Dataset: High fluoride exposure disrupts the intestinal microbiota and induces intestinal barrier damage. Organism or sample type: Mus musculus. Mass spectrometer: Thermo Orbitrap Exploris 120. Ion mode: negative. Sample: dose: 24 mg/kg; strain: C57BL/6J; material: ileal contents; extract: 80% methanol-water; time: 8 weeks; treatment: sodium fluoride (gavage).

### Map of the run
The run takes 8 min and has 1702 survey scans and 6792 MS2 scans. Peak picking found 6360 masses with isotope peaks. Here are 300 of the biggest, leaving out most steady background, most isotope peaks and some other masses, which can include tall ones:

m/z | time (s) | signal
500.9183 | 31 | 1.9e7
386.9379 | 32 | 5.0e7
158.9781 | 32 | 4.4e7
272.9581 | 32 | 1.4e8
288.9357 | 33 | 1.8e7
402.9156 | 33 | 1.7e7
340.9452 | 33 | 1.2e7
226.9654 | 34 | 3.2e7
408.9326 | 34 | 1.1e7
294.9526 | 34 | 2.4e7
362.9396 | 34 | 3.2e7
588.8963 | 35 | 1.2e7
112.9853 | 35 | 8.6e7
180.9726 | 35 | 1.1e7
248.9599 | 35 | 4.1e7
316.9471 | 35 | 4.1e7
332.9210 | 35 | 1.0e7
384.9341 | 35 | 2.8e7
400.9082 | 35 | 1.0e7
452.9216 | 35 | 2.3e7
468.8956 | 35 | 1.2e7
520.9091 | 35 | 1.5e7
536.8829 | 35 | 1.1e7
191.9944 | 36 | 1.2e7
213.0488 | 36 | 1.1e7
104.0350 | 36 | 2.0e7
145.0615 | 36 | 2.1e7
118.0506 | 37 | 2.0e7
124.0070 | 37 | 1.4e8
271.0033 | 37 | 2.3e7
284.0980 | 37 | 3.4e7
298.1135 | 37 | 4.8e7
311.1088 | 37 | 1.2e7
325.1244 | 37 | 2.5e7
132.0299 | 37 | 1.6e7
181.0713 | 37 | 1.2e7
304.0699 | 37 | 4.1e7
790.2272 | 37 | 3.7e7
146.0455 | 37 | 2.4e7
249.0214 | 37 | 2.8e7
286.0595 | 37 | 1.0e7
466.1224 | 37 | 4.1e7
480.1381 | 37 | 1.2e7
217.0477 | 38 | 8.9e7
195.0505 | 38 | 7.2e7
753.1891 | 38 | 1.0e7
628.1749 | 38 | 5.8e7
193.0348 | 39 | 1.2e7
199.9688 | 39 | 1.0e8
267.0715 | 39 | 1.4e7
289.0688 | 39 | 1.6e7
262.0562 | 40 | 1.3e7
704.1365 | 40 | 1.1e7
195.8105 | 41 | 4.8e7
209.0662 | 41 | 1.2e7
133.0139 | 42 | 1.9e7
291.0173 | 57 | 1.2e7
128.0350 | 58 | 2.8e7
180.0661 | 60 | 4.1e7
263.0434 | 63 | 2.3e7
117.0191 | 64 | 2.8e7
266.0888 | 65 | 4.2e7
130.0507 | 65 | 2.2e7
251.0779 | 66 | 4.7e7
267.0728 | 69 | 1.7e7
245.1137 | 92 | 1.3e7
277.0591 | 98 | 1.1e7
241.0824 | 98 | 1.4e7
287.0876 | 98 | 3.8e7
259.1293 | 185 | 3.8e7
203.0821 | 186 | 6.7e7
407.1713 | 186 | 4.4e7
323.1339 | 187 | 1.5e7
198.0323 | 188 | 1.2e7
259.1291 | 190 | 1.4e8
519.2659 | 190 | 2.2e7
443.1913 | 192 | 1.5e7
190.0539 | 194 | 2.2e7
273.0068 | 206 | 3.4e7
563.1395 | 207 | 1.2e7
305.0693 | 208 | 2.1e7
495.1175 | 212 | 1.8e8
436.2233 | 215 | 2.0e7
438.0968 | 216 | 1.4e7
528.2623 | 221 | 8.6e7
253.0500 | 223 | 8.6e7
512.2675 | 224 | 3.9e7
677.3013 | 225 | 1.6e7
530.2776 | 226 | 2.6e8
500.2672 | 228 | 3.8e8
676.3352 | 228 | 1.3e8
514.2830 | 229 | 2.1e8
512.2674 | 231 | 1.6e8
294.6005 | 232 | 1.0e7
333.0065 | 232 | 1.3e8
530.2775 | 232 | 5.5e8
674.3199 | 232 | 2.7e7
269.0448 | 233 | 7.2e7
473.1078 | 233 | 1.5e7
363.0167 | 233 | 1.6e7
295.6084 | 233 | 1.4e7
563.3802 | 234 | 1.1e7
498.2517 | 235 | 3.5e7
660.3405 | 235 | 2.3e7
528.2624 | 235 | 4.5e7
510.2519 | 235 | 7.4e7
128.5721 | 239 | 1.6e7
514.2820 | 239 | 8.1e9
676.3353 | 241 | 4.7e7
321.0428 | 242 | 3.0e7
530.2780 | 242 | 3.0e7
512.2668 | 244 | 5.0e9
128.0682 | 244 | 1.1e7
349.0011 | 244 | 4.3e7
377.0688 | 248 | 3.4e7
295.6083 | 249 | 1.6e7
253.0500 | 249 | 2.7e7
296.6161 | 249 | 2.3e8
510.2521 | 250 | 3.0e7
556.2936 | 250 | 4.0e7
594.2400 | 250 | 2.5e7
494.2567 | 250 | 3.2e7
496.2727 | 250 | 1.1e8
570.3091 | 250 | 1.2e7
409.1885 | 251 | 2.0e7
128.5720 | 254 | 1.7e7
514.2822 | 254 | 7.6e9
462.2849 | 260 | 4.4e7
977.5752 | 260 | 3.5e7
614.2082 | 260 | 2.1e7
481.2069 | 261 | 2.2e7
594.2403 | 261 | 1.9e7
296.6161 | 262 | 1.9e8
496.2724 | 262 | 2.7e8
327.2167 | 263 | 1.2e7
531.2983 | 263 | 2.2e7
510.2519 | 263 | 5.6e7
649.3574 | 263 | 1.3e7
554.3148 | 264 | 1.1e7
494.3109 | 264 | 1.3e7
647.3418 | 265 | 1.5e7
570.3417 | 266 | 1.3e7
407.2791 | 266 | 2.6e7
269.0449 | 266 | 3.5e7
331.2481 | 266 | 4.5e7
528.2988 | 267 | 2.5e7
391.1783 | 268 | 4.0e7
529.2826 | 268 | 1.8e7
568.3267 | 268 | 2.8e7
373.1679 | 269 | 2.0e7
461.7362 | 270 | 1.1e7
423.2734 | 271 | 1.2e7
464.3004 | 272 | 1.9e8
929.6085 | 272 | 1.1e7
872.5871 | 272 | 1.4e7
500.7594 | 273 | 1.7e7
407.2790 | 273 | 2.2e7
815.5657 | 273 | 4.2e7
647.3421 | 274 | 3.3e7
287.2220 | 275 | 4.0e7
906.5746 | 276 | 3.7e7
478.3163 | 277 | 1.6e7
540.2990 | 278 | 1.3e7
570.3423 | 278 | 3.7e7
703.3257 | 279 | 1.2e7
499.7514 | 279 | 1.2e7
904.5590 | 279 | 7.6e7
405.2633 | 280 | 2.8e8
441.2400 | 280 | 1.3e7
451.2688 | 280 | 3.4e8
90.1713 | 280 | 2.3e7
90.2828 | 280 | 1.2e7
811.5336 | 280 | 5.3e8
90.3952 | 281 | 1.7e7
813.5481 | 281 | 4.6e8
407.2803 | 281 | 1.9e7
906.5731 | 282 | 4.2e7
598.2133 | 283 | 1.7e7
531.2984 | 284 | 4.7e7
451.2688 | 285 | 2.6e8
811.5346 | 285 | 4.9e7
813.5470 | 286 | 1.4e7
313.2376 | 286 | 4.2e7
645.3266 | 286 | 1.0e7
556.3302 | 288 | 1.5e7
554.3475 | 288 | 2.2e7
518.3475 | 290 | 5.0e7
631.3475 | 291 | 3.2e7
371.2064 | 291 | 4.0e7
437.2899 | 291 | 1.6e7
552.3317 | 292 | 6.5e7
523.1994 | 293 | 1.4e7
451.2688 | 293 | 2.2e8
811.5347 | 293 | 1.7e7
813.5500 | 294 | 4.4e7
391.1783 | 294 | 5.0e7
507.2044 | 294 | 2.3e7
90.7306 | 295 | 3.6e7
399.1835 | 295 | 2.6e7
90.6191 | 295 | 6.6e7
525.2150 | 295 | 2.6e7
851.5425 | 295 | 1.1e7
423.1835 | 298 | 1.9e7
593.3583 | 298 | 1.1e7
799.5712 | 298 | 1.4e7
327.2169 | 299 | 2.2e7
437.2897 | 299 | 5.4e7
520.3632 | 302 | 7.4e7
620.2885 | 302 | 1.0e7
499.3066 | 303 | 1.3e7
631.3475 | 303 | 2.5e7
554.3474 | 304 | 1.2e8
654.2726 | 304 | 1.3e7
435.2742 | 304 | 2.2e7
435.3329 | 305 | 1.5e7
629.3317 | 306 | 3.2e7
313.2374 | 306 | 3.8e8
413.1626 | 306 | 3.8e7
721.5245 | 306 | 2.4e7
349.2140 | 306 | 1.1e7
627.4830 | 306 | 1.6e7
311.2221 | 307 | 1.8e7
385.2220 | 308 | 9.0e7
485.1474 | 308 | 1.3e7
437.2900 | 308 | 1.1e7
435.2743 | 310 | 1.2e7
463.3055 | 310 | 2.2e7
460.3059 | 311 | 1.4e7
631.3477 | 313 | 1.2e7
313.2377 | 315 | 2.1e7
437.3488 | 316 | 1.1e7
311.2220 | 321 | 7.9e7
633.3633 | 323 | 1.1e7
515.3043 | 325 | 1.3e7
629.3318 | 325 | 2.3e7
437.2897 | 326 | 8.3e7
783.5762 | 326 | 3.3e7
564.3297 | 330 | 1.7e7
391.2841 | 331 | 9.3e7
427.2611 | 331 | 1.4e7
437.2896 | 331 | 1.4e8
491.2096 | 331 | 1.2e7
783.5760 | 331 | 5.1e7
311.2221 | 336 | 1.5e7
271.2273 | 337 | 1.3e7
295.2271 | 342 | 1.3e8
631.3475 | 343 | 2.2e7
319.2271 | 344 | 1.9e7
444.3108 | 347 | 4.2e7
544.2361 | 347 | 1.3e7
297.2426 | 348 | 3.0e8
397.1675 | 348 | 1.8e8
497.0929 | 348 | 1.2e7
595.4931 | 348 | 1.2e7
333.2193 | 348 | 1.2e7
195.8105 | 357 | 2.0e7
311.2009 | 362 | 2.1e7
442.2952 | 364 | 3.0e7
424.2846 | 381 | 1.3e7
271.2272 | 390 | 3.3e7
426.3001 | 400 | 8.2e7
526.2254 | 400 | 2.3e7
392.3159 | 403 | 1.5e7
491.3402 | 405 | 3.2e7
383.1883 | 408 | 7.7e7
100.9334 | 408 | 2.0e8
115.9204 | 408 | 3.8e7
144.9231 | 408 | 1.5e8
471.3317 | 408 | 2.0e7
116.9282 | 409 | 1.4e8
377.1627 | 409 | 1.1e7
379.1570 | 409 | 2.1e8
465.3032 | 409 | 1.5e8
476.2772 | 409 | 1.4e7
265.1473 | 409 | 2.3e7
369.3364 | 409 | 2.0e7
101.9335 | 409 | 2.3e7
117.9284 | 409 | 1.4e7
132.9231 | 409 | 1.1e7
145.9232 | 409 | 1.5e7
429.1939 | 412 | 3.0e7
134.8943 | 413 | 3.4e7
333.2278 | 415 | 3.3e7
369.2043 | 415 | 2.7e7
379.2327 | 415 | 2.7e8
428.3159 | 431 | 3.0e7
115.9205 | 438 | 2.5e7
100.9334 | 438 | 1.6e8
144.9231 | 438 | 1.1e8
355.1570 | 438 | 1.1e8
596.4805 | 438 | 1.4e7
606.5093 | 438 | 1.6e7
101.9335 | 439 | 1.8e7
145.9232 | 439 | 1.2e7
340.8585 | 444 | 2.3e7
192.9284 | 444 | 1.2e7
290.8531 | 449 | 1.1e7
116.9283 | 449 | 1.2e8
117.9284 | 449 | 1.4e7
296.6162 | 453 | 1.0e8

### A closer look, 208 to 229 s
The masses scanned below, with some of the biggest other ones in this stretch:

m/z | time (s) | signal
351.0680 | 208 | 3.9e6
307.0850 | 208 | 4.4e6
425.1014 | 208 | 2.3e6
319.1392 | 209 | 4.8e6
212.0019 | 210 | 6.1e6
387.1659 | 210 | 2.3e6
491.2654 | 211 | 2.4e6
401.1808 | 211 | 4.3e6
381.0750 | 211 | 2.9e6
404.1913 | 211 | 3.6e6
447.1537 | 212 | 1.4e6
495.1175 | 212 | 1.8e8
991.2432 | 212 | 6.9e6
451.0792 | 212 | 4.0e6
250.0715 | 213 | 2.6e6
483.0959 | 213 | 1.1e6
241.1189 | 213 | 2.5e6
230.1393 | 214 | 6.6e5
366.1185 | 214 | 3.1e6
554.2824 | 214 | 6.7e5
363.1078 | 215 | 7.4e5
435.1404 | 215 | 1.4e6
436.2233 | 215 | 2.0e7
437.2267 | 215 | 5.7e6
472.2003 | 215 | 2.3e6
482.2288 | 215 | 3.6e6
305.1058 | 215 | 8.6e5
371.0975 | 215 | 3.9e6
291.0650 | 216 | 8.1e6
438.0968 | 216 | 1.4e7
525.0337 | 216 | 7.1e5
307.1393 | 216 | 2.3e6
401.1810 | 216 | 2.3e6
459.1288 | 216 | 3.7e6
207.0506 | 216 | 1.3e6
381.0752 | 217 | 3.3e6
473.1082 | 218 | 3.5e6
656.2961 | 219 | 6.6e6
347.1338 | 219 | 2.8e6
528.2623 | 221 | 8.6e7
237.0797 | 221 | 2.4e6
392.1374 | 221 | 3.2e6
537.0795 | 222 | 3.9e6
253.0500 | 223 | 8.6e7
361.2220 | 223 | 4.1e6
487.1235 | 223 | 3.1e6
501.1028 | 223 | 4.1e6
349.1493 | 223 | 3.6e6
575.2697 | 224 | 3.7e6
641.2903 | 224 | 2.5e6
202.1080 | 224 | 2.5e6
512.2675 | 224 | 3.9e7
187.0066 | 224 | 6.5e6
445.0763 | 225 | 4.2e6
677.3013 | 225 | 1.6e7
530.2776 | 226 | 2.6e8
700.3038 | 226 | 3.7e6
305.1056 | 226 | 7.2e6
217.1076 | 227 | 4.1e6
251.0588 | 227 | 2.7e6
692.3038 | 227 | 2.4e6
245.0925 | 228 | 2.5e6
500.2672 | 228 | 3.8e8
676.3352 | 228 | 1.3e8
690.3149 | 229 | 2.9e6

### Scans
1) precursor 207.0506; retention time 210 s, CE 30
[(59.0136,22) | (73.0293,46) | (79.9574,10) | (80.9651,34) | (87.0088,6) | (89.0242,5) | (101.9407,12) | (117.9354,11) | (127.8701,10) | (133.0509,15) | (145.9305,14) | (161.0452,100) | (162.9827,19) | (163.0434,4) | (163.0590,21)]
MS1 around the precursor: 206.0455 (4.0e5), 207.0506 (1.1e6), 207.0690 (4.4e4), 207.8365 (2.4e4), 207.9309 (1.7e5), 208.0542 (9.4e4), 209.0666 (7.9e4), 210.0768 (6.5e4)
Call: The ion is C7H11O7-.
Fragment ions: 161.0452 = C6H9O5- (loss of CH2O2); 133.0509 = C5H9O4- (loss of C2H2O3); 89.0242 = C3H5O3- (loss of C4H6O4); 87.0088 = C3H3O3- (loss of C4H8O4); 73.0293 = C3H5O2- (loss of C4H6O5); 59.0136 = C2H3O2- (loss of C5H8O5)

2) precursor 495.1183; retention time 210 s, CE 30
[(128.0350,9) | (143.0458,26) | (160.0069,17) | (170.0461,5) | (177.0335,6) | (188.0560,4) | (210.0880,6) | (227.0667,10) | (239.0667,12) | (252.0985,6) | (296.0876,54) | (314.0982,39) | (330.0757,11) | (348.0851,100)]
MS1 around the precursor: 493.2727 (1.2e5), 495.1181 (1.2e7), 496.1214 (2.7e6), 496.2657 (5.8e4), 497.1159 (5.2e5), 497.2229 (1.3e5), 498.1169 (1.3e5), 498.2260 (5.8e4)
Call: Tentative formulas, best first: C20H23N4O9S- 0.37. Fragments with one fitting formula: 143.0458 C5H7N2O3-, 128.0350 C5H6NO3-.

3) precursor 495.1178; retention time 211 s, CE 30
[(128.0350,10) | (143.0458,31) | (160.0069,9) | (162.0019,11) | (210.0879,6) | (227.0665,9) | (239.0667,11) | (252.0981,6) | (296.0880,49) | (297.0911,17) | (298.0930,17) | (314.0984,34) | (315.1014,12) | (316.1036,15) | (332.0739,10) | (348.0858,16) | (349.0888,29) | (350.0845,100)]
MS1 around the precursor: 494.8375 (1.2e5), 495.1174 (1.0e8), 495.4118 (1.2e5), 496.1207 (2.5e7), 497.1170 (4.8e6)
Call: Tentative formulas, best first: C20H23N4O9S- 0.43. Fragments with one fitting formula: 143.0458 C5H7N2O3-, 128.0350 C5H6NO3-.

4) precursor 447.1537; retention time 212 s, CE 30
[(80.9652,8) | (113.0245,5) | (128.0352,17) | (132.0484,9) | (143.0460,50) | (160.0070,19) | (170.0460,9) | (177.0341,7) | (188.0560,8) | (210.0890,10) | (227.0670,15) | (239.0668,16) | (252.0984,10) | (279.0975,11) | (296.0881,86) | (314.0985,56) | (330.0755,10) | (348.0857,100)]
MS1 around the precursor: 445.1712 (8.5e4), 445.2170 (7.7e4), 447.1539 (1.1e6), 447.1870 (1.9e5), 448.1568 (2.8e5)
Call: Best ion formula, uncertain: C17H27N4O8S-.
Fragment ions: 348.0857 = C12H18N3O7S- (loss of C5H9NO); 330.0755 = C12H16N3O6S- (loss of C5H11NO2); 314.0985 = C12H16N3O7- (loss of C5H11NOS); 296.0881 = C12H14N3O6- (loss of C5H13NO2S); 279.0975 = C13H15N2O5- (loss of C4H12N2O3S); 252.0984 = C11H14N3O4- (loss of C6H13NO4S); 239.0668 = C10H11N2O5-; 227.0670 = C9H11N2O5-; 210.0890 = C11H14O4-•; 188.0560 = C7H10NO5-; 170.0460 = C7H8NO4-; 160.0070 = C5H6NO3S-; 143.0460 = C5H7N2O3-; 132.0484 = C5H10NOS-; 128.0352 = C5H6NO3-; 113.0245 = C5H5O3-; 80.9652 = HO3S-

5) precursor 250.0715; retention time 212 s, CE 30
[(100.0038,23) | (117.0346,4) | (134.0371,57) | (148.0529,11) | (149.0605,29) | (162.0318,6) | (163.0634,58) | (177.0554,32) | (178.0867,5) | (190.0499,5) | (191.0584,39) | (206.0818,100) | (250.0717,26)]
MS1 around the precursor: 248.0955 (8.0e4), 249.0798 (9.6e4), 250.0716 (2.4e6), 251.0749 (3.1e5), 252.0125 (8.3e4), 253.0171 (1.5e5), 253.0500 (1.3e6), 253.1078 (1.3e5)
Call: [M-H]- of C12H13NO5; best candidate, uncertain: N-feruloylglycine, COc1cc(C=CC(=O)NCC(=O)O)ccc1O. Likely class: Carboxylic acids and derivatives.
Chance of each structure for C12H13NO5 [M-H]-: 0.53 N-feruloylglycine, COc1cc(C=CC(=O)NCC(=O)O)ccc1O; 0.47 none of these
Fragment ions: 250.0717 = C12H12NO5- (precursor); 206.0818 = C11H12NO3- (loss of CO2); 191.0584 = C10H9NO3-•; 190.0499 = C10H8NO3- (loss of C2H4O2); 178.0867 = C10H12NO2- (loss of C2O3); 177.0554 = C10H9O3- (loss of C2H3NO2); 163.0634 = C9H9NO2-•; 149.0605 = C9H9O2- (loss of C3H3NO3); 148.0529 = C9H8O2-•; 134.0371 = C8H6O2-•; 117.0346 = C8H5O- (loss of C4H7NO4); 100.0038 = C3H2NO3- (loss of C9H10O2)

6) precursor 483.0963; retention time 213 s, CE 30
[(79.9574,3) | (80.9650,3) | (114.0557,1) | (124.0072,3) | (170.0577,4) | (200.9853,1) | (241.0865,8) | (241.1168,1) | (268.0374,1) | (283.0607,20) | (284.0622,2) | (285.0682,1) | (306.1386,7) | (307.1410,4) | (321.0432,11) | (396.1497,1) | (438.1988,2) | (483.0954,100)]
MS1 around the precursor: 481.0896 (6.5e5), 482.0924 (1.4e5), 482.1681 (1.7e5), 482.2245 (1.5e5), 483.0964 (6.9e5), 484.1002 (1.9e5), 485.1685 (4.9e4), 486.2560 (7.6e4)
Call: Mass differences fit C6H10O5 to 321.0432. Fragments with one fitting formula: 114.0557 C5H8NO2-.

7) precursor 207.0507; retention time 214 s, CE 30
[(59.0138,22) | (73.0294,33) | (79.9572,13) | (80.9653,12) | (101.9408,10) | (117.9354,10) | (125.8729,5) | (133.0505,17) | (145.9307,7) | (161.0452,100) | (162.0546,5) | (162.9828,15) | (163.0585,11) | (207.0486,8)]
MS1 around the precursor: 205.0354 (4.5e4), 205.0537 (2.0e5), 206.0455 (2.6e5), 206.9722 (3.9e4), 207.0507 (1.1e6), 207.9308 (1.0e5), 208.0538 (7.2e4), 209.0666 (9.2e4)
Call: The ion is C7H11O7-.
Fragment ions: 207.0486 = C7H11O7- (precursor); 161.0452 = C6H9O5- (loss of CH2O2); 133.0505 = C5H9O4- (loss of C2H2O3); 73.0294 = C3H5O2- (loss of C4H6O5); 59.0138 = C2H3O2- (loss of C5H8O5)

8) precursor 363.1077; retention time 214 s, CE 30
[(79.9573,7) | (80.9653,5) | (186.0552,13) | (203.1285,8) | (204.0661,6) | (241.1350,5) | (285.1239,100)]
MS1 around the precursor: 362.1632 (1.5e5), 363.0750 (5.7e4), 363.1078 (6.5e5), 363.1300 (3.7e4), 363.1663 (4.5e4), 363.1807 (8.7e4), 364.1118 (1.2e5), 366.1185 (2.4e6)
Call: The ion is C18H19O8-. A better scan would help confirm this. Some main peaks are unassigned, so the spectrum may be mixed.

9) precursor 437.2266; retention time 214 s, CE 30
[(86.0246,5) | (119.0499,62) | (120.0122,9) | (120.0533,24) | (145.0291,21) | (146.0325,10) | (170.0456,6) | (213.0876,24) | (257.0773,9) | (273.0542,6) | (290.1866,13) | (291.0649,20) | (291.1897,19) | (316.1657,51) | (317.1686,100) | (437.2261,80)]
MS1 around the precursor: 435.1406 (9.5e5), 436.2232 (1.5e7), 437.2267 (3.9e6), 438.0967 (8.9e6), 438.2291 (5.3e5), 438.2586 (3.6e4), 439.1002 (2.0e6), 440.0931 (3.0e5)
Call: The ion is C25H30N3O4-. What was isolated is the M+1 isotope of that ion.

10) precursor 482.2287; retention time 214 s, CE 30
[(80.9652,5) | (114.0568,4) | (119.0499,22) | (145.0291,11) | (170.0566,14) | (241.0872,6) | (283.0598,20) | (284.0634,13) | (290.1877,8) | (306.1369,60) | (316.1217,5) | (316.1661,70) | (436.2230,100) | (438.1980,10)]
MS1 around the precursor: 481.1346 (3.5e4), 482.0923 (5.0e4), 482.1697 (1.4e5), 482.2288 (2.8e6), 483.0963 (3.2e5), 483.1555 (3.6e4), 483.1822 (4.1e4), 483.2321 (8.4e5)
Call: Best ion formula, uncertain: C26H32N3O6-.
Fragment ions: 436.2230 = C25H30N3O4- (loss of CH2O2); 316.1661 = C17H22N3O3- (loss of C9H10O3); 306.1369 = C19H18N2O2-•; 290.1877 = C16H24N3O2- (loss of C10H8O4); 283.0598 = C16H11O5- (loss of C10H21N3O); 241.0872 = C15H13O3-; 170.0566 = C6H8N3O3-; 145.0291 = C9H5O2-; 119.0499 = C8H7O-; 114.0568 = C5H8NO2-

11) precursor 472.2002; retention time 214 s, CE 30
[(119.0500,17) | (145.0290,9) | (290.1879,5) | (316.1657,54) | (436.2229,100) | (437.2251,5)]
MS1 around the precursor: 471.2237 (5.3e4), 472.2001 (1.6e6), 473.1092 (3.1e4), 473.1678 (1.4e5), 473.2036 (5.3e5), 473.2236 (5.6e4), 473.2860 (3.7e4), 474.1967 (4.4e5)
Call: Elutes with scan 10, and together they fit one molecule, C25H31N3O4, as [M+HCOO]- there and [M+Cl]- here. [M+Cl]- of C25H31N3O4; best candidate, uncertain: Dicoumaroyl Spermidine, O=C(C=Cc1ccc(O)cc1)NCCCCNCCCNC(=O)C=Cc1ccc(O)cc1.
Chance of each structure for C25H31N3O4 [M+Cl]-: 0.68 Dicoumaroyl Spermidine, O=C(C=Cc1ccc(O)cc1)NCCCCNCCCNC(=O)C=Cc1ccc(O)cc1; 0.07 NCCCNCCCCN(C(=O)C=Cc1ccc(O)cc1)C(=O)C=Cc1ccc(O)cc1; 0.03 NCCCCNCCCN(C(=O)C=Cc1ccc(O)cc1)C(=O)C=Cc1ccc(O)cc1; 0.22 none of these
Fragment ions: 436.2229 = C25H30N3O4- (loss of HCl); 316.1657 = C17H22N3O3- (loss of C8H9ClO); 145.0290 = C9H5O2-; 119.0500 = C8H7O-

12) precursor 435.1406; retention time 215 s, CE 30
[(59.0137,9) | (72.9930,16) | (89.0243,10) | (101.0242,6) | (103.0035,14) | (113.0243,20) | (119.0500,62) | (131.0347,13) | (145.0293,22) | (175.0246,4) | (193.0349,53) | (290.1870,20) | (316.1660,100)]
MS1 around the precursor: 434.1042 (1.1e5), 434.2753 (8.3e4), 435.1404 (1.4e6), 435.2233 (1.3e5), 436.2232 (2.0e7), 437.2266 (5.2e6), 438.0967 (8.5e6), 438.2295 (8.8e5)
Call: Fragments with one fitting formula: 131.0347 C5H7O4-, 113.0243 C5H5O3-, 103.0035 C3H3O4-, 101.0242 C4H5O3-, 89.0243 C3H5O3-, 72.9930 C2HO3-, 59.0137 C2H3O2-.

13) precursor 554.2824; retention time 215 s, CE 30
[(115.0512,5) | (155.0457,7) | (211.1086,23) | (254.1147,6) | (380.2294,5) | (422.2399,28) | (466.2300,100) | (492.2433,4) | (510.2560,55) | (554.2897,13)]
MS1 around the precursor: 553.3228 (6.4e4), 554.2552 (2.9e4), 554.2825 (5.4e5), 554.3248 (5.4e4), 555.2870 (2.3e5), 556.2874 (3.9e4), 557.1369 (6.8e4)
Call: Ion C25H40N5O9-, likely [M-H]- of C25H41N5O9; structure open. Likely class: Polypeptides.
Chance of each structure for C25H41N5O9 [M-H]-: 0.20 CC(=O)NC(C(=O)NC(C(=O)NC(C(=O)N1CCCC1C(=O)N1CCCC1C(=O)O)C(C)C)C(C)O)C(C)O (in silico); 0.80 none of these
Fragment ions: 510.2560 = C23H36N5O8- (loss of C2H4O); 466.2300 = C21H32N5O7- (loss of C4H8O2); 422.2399 = C20H32N5O5- (loss of C5H8O4); 380.2294 = C18H30N5O4- (loss of C7H10O5); 254.1147 = C11H16N3O4-; 211.1086 = C10H15N2O3-; 155.0457 = C6H7N2O3-; 115.0512 = C4H7N2O2-

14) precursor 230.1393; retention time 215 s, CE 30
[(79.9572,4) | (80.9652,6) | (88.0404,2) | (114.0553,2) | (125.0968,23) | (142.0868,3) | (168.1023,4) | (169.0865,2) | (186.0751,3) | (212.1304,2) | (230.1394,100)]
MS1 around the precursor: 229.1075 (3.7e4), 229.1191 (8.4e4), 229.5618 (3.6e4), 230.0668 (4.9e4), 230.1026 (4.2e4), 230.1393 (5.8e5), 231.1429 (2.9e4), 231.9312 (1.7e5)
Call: Tentative formulas, best first: C11H20NO4- 0.94. Top candidate: [M-H]- of C11H21NO4. If C11H20NO4-: assigned product ions: 169.0865 C9H13O3-, 168.1023 C9H14NO2-, 142.0868 C7H12NO2-, 125.0968 C8H13O-, 114.0553 C5H8NO2-, 88.0404 C3H6NO2-.

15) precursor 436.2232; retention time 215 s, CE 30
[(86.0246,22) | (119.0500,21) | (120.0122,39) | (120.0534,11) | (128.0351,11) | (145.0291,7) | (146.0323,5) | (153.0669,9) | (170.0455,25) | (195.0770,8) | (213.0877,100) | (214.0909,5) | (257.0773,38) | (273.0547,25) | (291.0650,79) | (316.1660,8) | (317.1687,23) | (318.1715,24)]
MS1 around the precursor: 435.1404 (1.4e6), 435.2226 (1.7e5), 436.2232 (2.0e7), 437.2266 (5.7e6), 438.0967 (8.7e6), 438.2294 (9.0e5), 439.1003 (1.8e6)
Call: Comes out with scan 11, and together they fit one molecule, C25H31N3O4, as [M+Cl]- there and [M-H]- here. Likely Dicoumaroyl Spermidine, O=C(C=Cc1ccc(O)cc1)NCCCCNCCCNC(=O)C=Cc1ccc(O)cc1 (C25H31N3O4, [M-H]-). A better scan would help confirm this.
Chance of each structure for C25H31N3O4 [M-H]-: 0.75 Dicoumaroyl Spermidine, O=C(C=Cc1ccc(O)cc1)NCCCCNCCCNC(=O)C=Cc1ccc(O)cc1; 0.04 NCCCNCCCCN(C(=O)C=Cc1ccc(O)cc1)C(=O)C=Cc1ccc(O)cc1; 0.21 none of these
Fragment ions: 316.1660 = C17H22N3O3- (loss of C8H8O); 291.0650 = C18H11O4- (loss of C7H19N3); 213.0877 = C9H13N2O4-; 195.0770 = C9H11N2O3-; 170.0455 = C7H8NO4-; 153.0669 = C7H9N2O2-; 145.0291 = C9H5O2- (*C(=O)C=Cc1ccc(O)cc1); 128.0351 = C5H6NO3-; 119.0500 = C8H7O- (*C=Cc1ccc(O)cc1); 86.0246 = C3H4NO2-

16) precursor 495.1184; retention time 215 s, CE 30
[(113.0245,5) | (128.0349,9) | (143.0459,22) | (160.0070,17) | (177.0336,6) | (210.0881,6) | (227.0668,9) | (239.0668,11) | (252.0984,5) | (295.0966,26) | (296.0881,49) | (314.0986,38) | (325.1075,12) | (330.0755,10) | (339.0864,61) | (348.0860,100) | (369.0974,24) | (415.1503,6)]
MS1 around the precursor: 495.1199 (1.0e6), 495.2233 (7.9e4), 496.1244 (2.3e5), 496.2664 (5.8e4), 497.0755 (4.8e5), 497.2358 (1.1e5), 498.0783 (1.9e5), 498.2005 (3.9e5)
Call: Fragments with one fitting formula: 143.0459 C5H7N2O3-, 128.0349 C5H6NO3-.

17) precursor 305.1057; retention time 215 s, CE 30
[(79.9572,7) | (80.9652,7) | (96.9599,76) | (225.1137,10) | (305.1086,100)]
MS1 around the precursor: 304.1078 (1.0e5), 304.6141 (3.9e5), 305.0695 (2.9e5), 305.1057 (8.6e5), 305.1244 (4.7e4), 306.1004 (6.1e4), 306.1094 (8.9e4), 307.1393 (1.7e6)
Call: Tentative formulas, best first: C13H21O6S- 0.62. Top candidate: [M-H]- of C13H22O6S. If C13H21O6S-: assigned product ions: 225.1137 C12H17O4-, 96.9599 HO4S-, 80.9652 HO3S-.

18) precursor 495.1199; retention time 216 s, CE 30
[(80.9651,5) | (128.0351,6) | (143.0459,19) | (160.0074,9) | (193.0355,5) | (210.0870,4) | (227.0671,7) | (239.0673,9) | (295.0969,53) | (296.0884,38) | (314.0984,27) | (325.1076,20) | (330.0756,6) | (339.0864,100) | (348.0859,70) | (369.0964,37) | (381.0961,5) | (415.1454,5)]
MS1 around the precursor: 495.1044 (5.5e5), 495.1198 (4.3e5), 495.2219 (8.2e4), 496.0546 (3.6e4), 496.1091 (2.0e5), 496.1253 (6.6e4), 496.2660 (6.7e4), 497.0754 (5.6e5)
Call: Fragments with one fitting formula: 143.0459 C5H7N2O3-, 128.0351 C5H6NO3-. The spectrum may be mixed.

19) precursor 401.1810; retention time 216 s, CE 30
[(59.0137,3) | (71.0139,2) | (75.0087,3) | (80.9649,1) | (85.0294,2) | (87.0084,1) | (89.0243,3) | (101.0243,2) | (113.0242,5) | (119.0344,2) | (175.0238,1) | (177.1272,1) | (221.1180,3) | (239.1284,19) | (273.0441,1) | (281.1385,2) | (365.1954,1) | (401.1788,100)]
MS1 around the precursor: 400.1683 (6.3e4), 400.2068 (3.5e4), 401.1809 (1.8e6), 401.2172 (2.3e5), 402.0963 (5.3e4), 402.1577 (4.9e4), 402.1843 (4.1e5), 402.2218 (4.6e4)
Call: Ion C19H29O9-, likely [M-H]- of C19H30O9; structure open.
Fragment ions: 401.1788 = C19H29O9- (precursor); 281.1385 = C15H21O5- (loss of C4H8O4); 239.1284 = C13H19O4- (loss of C6H10O5); 221.1180 = C13H17O3- (loss of C6H12O6); 177.1272 = C12H17O-; 175.0238 = C6H7O6-; 119.0344 = C4H7O4-; 113.0242 = C5H5O3-; 101.0243 = C4H5O3-; 89.0243 = C3H5O3-; 87.0084 = C3H3O3-; 85.0294 = C4H5O2-; 75.0087 = C2H3O3-; 71.0139 = C3H3O2-; 59.0137 = C2H3O2-

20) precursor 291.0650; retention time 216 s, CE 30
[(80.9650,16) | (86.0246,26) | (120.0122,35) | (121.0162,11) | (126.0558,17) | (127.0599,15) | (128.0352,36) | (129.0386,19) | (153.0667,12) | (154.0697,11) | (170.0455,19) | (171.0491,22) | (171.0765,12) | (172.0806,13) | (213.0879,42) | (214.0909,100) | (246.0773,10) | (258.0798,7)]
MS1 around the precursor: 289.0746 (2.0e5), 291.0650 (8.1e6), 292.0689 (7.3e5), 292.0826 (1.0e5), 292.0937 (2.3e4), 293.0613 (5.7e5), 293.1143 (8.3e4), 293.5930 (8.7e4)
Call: Appears at about the same time as scan 15, which has this ion among its fragments, so it may be a piece formed before the scan. Without that clue: Ion C10H15N2O6S-, likely [M-H]- of C10H16N2O6S; structure open. Likely class: Carboxylic acids and derivatives.
Chance of each structure for C10H16N2O6S [M-H]-: 0.15 CC(=O)NC(CCC(=O)NC(CS)C(=O)O)C(=O)O (in silico); 0.85 none of these
Fragment ions: 213.0879 = C9H13N2O4- (loss of CH2O2S); 172.0806 = C8H14NOS- (loss of C2HNO5); 171.0765 = C7H11N2O3- (loss of C3H4O3S); 171.0491 = C8H11O2S- (loss of C2H4N2O4); 170.0455 = C7H8NO4- (loss of C3H7NO2S); 154.0697 = C8H12NS- (loss of C2H3NO6); 153.0667 = C7H9N2O2- (loss of C3H6O4S); 129.0386 = C6H9OS- (loss of C4H6N2O5); 128.0352 = C5H6NO3- (loss of C5H9NO3S); 126.0558 = C6H8NO2- (loss of C4H7NO4S); 120.0122 = C3H6NO2S- (loss of C7H9NO4); 86.0246 = C3H4NO2-; 80.9650 = HO3S-

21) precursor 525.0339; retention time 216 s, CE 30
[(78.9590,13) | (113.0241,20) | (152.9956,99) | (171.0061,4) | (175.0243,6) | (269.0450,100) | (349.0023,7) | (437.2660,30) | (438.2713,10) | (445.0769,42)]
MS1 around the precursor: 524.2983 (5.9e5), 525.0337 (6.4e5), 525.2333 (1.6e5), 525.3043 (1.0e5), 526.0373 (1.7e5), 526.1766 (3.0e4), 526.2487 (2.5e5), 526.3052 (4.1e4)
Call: Best ion formula, uncertain: C21H17O14S-. The spectrum may be mixed.
Fragment ions: 445.0769 = C21H17O11- (loss of SO3); 349.0023 = C15H9O8S- (loss of C6H8O6); 269.0450 = C15H9O5-; 175.0243 = C6H7O6-; 113.0241 = C5H5O3-

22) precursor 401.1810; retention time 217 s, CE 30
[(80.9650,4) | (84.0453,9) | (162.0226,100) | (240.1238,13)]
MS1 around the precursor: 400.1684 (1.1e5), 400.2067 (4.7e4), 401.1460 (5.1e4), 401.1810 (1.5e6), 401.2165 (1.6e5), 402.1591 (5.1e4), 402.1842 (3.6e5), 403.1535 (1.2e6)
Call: The ion is C19H29O9-. A better scan would help confirm this. Some main peaks are unassigned, so the spectrum may be mixed.

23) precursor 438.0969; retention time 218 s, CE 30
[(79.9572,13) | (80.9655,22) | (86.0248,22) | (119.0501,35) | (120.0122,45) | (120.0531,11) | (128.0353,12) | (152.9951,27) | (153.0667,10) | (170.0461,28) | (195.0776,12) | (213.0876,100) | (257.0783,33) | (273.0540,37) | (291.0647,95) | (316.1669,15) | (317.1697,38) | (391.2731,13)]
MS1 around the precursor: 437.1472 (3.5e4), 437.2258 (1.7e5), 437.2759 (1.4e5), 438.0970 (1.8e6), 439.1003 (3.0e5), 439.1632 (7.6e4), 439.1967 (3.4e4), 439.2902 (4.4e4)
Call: Fragments with one fitting formula: 153.0667 C7H9N2O2-, 128.0353 C5H6NO3-, 86.0248 C3H4NO2-.

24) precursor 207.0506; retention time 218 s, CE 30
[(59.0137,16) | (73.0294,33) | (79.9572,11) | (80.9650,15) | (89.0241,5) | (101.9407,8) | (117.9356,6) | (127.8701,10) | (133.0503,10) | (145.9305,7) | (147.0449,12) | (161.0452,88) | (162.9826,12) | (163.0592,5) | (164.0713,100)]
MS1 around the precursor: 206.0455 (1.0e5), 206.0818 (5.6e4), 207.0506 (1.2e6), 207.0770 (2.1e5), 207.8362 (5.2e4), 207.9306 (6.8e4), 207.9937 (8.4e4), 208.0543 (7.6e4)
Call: The ion is C7H11O7-. Some main peaks are unassigned, so the spectrum may be mixed.

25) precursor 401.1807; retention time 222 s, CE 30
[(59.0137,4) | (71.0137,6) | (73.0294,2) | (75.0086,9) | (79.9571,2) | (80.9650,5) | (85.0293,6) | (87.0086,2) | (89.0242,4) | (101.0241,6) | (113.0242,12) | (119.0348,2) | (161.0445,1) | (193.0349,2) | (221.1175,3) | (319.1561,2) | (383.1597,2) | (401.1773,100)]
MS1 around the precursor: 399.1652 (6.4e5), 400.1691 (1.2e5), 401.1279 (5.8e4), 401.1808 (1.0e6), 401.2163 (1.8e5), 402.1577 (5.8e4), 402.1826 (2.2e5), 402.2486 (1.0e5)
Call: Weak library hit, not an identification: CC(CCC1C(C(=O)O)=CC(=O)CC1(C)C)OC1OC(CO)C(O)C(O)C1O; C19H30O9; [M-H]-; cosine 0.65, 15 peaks. Tentative formulas, best first: C19H29O9- 0.87. If C19H29O9-: fragments: 221.1175 C13H17O3-, 193.0349 C6H9O7-, 161.0445 C6H9O5-, 119.0348 C4H7O4-, 113.0242 C5H5O3-, 101.0241 C4H5O3-, 89.0242 C3H5O3-, 87.0086 C3H3O3-, 85.0293 C4H5O2-, 75.0086 C2H3O3-, 73.0294 C3H5O2-, 71.0137 C3H3O2-, 59.0137 C2H3O2-. Mass differences fit C6H12O6 to 221.1175.

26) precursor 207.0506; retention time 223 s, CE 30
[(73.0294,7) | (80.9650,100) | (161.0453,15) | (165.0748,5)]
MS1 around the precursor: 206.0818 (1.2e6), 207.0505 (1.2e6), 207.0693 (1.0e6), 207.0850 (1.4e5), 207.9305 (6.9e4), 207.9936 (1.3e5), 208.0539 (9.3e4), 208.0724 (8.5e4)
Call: The ion is C7H11O7-. Some main peaks are unassigned, so the spectrum may be mixed.

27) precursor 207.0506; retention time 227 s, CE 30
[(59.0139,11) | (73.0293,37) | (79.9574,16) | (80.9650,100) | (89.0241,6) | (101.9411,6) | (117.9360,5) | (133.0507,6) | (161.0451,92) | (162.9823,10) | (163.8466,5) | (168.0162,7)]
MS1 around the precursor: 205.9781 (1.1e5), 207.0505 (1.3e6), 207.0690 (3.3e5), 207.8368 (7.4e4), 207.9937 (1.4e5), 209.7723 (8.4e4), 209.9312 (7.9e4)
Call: The ion is C7H11O7-.
Fragment ions: 161.0451 = C6H9O5- (loss of CH2O2); 133.0507 = C5H9O4- (loss of C2H2O3); 89.0241 = C3H5O3- (loss of C4H6O4); 73.0293 = C3H5O2- (loss of C4H6O5); 59.0139 = C2H3O2- (loss of C5H8O5)

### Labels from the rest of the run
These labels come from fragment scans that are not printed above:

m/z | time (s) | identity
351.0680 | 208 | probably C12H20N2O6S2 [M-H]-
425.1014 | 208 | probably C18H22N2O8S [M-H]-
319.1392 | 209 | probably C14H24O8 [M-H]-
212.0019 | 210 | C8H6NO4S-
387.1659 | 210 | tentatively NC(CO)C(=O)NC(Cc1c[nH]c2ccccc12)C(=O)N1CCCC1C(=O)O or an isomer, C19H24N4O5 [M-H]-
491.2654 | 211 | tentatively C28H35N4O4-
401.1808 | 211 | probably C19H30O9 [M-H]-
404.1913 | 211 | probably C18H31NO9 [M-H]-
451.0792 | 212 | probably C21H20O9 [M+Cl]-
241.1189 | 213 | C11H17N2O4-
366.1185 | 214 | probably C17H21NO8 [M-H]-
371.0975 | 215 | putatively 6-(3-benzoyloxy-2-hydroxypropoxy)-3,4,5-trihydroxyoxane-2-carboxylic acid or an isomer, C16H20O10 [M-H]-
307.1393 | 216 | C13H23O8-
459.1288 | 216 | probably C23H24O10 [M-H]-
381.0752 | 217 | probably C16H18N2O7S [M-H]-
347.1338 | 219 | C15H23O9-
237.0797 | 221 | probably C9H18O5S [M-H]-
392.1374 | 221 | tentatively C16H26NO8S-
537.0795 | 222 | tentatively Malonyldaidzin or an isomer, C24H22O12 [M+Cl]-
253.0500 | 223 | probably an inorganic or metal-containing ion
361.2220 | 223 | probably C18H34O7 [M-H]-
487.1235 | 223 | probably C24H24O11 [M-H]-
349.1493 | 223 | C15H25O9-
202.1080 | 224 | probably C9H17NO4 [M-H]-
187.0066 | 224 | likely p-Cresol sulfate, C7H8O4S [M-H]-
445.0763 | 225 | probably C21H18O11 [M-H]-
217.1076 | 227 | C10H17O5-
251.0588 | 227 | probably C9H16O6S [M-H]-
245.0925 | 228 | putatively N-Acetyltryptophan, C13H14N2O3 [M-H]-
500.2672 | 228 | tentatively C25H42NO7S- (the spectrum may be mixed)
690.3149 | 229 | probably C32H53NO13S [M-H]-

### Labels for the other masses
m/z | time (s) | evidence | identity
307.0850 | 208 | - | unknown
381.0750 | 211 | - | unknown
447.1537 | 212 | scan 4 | tentatively C17H27N4O8S-
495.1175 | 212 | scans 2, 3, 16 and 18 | unknown
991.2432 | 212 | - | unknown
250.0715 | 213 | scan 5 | tentatively N-feruloylglycine, C12H13NO5 [M-H]-
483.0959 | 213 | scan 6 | unknown
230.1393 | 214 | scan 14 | unknown
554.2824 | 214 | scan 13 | probably C25H41N5O9 [M-H]-
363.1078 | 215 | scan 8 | probably C18H19O8- (the spectrum may be mixed)
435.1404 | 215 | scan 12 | unknown
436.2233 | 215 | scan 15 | likely Dicoumaroyl Spermidine, C25H31N3O4 [M-H]-
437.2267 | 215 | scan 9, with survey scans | probably an isotope peak of 436.2233
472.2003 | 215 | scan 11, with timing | probably [M+Cl]- of the molecule that gives 436.2233 (likely Dicoumaroyl Spermidine)
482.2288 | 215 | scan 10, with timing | probably [M+HCOO]- of the molecule that gives 436.2233 (likely Dicoumaroyl Spermidine)
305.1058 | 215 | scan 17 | unknown
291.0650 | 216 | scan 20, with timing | C10H15N2O6S-, probably an in-source fragment of the molecule that gives 436.2233 (likely Dicoumaroyl Spermidine)
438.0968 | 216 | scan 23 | unknown
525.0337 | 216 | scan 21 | tentatively C21H17O14S- (the spectrum may be mixed)
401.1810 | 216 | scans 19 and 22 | probably C19H30O9 [M-H]-
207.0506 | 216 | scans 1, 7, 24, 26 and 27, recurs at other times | C7H11O7- (perhaps background, or a peak's tail)
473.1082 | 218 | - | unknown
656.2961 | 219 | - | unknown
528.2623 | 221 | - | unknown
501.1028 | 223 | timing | probably [M-H]- of the molecule that gives 537.0795 (tentatively Malonyldaidzin or an isomer)
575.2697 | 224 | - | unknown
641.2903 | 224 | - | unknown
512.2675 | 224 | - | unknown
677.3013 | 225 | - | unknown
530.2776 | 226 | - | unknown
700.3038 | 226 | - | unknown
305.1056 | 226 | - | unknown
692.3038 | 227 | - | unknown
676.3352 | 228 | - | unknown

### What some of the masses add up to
- At 215 s, 4 masses probably come from one molecule, likely Dicoumaroyl Spermidine (C25H31N3O4): 436.2233 [M-H]-, 482.2288 [M+HCOO]-, 472.2003 [M+Cl]- and 291.0650 fragment.
- At 222 s, 2 masses probably come from one molecule, tentatively Malonyldaidzin or an isomer (C24H22O12): 537.0795 [M+Cl]- and 501.1028 [M-H]-.